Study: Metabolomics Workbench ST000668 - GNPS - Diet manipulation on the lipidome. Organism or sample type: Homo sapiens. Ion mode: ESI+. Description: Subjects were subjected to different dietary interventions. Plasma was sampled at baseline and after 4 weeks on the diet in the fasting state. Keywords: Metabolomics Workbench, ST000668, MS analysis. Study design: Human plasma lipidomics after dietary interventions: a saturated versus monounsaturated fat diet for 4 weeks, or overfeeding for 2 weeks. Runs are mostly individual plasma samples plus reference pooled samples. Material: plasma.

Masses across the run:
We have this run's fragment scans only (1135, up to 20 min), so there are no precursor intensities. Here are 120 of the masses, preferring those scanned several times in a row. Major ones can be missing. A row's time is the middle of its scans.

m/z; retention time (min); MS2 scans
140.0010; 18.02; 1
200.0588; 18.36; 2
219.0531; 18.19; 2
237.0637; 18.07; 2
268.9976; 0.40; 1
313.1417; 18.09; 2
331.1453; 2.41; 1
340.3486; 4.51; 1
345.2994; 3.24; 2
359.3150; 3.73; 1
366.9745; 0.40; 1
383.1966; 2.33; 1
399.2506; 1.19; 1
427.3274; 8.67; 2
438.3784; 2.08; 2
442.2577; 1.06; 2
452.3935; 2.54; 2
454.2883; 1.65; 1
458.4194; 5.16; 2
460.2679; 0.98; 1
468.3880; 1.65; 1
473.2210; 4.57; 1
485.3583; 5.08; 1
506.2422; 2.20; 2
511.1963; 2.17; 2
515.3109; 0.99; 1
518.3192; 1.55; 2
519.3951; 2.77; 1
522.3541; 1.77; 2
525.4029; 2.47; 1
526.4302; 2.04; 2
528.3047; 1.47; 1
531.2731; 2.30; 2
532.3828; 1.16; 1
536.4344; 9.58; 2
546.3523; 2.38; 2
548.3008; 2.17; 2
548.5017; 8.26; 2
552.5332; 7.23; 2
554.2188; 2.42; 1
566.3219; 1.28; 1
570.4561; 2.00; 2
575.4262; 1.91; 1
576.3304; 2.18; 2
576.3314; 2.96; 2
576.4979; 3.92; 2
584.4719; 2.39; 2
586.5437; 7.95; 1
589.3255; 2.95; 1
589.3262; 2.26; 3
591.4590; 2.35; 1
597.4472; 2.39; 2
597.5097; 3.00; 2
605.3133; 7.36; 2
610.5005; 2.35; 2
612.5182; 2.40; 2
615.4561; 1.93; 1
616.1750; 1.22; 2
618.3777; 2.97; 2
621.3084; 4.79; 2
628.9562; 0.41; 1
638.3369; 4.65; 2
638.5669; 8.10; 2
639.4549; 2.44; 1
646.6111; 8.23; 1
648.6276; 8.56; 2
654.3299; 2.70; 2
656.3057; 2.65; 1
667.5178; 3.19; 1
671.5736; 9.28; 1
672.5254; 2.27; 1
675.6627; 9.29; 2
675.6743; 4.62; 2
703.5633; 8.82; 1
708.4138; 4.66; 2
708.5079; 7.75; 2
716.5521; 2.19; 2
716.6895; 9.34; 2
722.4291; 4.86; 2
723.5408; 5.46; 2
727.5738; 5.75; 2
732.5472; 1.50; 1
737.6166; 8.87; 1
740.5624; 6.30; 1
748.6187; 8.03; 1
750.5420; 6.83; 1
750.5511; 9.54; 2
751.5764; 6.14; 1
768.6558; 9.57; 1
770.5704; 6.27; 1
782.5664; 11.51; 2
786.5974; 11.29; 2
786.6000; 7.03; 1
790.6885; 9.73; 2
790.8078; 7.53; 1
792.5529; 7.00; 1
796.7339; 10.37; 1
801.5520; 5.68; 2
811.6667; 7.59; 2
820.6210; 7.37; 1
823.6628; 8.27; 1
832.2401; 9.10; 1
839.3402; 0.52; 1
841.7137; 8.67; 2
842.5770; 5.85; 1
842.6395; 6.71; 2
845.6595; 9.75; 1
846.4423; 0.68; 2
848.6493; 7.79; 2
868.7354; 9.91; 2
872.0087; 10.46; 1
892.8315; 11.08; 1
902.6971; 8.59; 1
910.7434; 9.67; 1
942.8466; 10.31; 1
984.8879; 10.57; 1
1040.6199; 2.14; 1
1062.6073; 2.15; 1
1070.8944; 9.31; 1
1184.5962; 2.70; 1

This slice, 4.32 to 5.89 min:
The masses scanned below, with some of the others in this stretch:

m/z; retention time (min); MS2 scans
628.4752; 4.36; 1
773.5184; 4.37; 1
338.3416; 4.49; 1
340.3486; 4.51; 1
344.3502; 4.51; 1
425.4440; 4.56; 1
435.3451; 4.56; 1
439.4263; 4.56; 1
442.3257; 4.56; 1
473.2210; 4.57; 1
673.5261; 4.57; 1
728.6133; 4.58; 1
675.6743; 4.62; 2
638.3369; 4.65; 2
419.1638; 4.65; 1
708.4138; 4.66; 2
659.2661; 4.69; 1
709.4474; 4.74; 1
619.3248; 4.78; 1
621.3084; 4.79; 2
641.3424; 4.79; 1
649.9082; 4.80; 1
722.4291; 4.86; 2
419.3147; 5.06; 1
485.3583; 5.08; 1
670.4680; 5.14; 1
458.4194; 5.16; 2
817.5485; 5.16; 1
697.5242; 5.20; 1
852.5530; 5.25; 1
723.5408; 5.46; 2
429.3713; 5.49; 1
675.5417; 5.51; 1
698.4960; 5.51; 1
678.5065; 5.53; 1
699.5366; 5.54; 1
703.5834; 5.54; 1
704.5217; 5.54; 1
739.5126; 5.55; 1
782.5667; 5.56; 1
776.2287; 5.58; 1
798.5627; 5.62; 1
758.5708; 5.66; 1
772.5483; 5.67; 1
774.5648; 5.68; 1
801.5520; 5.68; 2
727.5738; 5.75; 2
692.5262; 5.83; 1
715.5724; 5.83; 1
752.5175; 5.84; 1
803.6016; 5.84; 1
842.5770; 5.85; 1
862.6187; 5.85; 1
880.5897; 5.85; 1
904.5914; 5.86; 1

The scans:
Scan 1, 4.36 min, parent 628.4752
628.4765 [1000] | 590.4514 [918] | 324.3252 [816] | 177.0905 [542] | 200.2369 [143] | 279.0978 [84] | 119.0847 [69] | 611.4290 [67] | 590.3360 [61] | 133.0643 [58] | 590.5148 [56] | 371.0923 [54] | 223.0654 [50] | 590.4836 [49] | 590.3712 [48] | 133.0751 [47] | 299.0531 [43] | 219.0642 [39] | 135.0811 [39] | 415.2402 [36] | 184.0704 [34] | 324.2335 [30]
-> By mass alone: 133.0751 C8H9N2+, 119.0847 C9H11+. No confident formula. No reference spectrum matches.

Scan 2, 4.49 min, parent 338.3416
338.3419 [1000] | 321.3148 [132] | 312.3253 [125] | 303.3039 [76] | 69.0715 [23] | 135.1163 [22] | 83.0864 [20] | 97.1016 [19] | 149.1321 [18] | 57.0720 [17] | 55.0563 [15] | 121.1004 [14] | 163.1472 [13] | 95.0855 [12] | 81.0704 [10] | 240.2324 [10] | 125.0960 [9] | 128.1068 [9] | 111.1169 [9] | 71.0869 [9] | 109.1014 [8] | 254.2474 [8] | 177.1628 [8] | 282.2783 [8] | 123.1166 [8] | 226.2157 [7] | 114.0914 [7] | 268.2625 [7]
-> Level 3: C22H43NO | [M+H]+ | FA 22:1 amide or isomer. Double-bond position and branching are not determined. Class: fatty acid amide.

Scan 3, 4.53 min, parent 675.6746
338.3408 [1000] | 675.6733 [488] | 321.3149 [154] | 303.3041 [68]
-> Ion formula C44H87N2O2+; adduct and structure open. Class: Fatty Acyls.

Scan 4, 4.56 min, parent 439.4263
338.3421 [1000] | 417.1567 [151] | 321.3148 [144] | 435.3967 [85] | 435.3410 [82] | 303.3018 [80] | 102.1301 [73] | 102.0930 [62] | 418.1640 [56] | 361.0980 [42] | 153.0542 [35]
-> Ranked ion formulas (unconfirmed): C27H55N2O2+, score 0.26. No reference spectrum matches.

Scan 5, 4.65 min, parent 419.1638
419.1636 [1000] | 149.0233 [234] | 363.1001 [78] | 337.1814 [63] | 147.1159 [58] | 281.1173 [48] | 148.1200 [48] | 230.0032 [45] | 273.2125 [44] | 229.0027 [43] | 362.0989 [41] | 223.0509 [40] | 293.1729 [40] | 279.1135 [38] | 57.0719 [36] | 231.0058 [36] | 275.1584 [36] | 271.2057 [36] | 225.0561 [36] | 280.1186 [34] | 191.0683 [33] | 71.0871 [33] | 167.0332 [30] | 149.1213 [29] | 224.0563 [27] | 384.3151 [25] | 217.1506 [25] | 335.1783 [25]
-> Losses from the precursor: C4H8 to 363.1001. By mass alone: 147.1159 C11H15+. Ranked ion formulas (unconfirmed): C20H25FN4O3P+, score 0.82; C21H27N2O5S+, score 0.11. If right, neutral C20H24FN4O3P, [M+H]+. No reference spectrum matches.

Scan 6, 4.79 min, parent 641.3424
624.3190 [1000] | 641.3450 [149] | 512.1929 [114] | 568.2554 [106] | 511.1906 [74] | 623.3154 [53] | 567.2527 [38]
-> Ranked ion formulas (unconfirmed): C26H54N2NaO14+, score 0.10. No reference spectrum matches.

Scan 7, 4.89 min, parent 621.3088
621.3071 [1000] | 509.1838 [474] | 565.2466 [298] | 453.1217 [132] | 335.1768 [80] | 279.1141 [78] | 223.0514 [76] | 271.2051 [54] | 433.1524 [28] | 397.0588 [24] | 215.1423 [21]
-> Ion C33H51O7P2+, likely [M+H]+ of C33H50O7P2; structure open. Class: Benzene and substituted derivatives.

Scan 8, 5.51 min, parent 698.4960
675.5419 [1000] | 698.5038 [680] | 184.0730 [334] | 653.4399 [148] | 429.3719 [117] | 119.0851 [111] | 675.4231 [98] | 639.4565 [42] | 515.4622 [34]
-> Losses from the precursor: C2H7N to 653.4399. By mass alone: 119.0851 C9H11+. No confident formula. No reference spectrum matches.

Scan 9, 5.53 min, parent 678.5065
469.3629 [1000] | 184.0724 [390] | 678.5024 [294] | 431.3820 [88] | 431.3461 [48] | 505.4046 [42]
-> Ion C36H73NO8P+, likely [M+H]+ of C36H72NO8P; structure open. Class: Glycerophospholipids.
Candidates for C36H72NO8P [M+H]+, with the chance of each:
  0.11 CCCCCCCCCCCCCC(=O)C(O)(C(=O)CCCCCCCCCCCCC)C(O)COP(=O)([O-])OCC[N+](C)(C)C
  0.89 not listed

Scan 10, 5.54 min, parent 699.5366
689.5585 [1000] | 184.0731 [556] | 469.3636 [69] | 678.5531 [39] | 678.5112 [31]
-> Best ion formula, uncertain: C37H77N2NaO6P+. Another ion of the same compound would help confirm this. Much of the strong signal is not assigned to this ion.

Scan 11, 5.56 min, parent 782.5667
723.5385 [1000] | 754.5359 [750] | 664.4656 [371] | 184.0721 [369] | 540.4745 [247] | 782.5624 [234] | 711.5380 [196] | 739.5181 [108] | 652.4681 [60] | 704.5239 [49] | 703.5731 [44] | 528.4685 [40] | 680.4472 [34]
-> Losses from the precursor: C2H4 to 754.5359. Assigned product ions: 754.5359 C42H77NO8P+, 664.4656 C38H67NO6P+, 184.0721 C5H15NO4P+. Best ion formula, uncertain: C44H81NO8P+. Class: Glycerophospholipids.

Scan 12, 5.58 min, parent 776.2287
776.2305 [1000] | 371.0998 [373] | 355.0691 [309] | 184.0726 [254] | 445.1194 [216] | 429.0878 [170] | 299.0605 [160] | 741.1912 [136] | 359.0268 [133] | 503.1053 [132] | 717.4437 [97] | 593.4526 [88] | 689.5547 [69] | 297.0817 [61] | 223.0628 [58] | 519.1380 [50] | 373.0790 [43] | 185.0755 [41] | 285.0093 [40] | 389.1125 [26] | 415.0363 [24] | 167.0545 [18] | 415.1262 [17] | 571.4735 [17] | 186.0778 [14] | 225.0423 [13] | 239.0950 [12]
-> Likely siloxane background ion.

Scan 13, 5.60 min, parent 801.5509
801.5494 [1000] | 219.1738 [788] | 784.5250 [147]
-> Losses from the precursor: NH3 to 784.5250. [M+NH4]+ of C48H69N3O6; best candidate, uncertain: Irganox 3114, CC(C)(C)c1cc(Cn2c(=O)n(Cc3cc(C(C)(C)C)c(O)c(C(C)(C)C)c3)c(=O)n(Cc3cc(C(C)(C)C)c(O)c(C(C)(C)C)c3)c2=O)cc(C(C)(C)C)c1O.
Candidates for C48H69N3O6 [M+NH4]+, with the chance of each:
  0.65 Irganox 3114, CC(C)(C)c1cc(Cn2c(=O)n(Cc3cc(C(C)(C)C)c(O)c(C(C)(C)C)c3)c(=O)n(Cc3cc(C(C)(C)C)c(O)c(C(C)(C)C)c3)c2=O)cc(C(C)(C)C)c1O
  0.35 not listed

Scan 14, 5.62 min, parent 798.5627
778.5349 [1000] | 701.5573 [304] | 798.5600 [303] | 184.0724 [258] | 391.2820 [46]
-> Best ion formula, uncertain: C44H81NO9P+.

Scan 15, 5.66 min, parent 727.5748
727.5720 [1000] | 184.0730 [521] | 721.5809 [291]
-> Ion C41H80N2O6P+, likely [M+H]+ of C41H79N2O6P; structure open. Class: Sphingolipids.

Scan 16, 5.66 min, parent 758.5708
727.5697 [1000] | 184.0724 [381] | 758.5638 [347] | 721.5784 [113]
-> Best ion formula, uncertain: C42H81NO8P+.

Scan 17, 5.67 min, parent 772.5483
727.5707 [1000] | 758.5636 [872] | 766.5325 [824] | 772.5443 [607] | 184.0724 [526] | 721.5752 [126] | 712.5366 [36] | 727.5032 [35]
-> Best ion formula, uncertain: C42H79NO9P+.

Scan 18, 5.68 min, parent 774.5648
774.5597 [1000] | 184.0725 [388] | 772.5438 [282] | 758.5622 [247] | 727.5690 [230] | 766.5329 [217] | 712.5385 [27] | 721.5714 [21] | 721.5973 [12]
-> Tentatively the lipid PC 34:2;O (C42H80NO9P, [M+H]+).

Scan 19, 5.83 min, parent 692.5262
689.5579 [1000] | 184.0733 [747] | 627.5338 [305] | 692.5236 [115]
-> Best ion formula, uncertain: C37H75NO8P+. This scan alone may not settle the call.

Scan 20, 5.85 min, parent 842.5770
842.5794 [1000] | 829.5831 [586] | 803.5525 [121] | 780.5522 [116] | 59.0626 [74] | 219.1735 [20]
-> Best ion formula, uncertain: C50H76N5O6+. Another ion of the same compound would help confirm this.

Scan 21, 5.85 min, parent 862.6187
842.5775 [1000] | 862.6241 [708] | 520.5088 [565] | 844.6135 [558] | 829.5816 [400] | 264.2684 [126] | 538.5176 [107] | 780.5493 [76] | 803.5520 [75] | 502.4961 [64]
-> Losses from the precursor: C12H20O10 to 538.5176. Best ion formula, uncertain: C46H88NO13+. This scan alone may not settle the call.

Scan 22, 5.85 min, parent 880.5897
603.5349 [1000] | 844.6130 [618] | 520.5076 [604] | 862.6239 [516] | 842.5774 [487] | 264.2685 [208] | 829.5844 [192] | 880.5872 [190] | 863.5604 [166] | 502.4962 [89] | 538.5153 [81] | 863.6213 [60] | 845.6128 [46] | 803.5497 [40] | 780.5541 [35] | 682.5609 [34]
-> Losses from the precursor: NH3 to 863.5604. Assigned product ions: 842.5774 C42H85NO13P+, 603.5349 C39H71O4+, 520.5076 C34H66NO2+, 264.2685 C18H34N+. Best ion formula, uncertain: C45H87NO13P+.

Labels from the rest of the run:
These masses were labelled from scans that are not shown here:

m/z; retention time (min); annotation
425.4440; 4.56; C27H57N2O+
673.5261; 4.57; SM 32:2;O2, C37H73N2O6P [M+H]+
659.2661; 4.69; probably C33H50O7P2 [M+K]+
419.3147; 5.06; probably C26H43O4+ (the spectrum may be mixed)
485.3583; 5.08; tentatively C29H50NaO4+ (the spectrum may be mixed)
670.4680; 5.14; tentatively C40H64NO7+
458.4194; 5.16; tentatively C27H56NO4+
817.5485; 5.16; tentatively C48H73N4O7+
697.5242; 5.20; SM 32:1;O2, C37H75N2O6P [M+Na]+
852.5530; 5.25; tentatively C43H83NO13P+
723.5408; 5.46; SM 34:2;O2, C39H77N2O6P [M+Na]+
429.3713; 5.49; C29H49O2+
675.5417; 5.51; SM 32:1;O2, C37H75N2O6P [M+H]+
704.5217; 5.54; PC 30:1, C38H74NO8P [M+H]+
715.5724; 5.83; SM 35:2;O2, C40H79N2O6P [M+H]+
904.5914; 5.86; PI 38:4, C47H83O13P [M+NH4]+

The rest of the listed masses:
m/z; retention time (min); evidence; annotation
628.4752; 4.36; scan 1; unassigned
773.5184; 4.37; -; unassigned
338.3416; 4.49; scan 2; tentatively FA 22:1 amide or an isomer, C22H43NO [M+H]+, usually a lab contaminant
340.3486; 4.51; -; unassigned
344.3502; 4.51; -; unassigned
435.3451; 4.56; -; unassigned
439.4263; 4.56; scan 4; unassigned
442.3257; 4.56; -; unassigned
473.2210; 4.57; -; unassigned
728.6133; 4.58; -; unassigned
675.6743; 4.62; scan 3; C44H87N2O2+
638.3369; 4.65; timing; probably [M+NH4]+ of the molecule that gives 659.2661 (C33H50O7P2)
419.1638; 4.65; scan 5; unassigned
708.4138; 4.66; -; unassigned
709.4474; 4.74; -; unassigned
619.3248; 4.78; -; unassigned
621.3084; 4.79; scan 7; probably C33H50O7P2 [M+H]+
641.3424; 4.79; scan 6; unassigned
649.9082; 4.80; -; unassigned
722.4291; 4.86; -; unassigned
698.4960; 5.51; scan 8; unassigned
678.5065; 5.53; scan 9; probably C36H72NO8P [M+H]+
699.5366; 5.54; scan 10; tentatively C37H77N2NaO6P+ (the spectrum may be mixed)
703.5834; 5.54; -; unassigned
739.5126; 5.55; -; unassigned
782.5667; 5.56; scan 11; tentatively C44H81NO8P+
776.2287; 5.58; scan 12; probably a siloxane background ion
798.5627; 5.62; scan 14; tentatively C44H81NO9P+
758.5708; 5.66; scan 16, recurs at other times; tentatively C42H81NO8P+ (perhaps background, or a peak's tail)
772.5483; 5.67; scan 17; tentatively C42H79NO9P+
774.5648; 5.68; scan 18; tentatively PC 34:2;O, C42H80NO9P [M+H]+
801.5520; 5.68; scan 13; tentatively Irganox 3114, C48H69N3O6 [M+NH4]+, usually a lab contaminant
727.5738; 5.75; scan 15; probably C41H79N2O6P [M+H]+
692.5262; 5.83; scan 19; tentatively C37H75NO8P+
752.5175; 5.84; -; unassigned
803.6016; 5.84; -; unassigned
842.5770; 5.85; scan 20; tentatively C50H76N5O6+
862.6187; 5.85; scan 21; tentatively C46H88NO13+
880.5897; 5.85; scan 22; tentatively C45H87NO13P+

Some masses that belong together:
- At 4.69 min, 2 masses probably come from one molecule, C33H50O7P2: 659.2661 [M+K]+ and 638.3369 [M+NH4]+.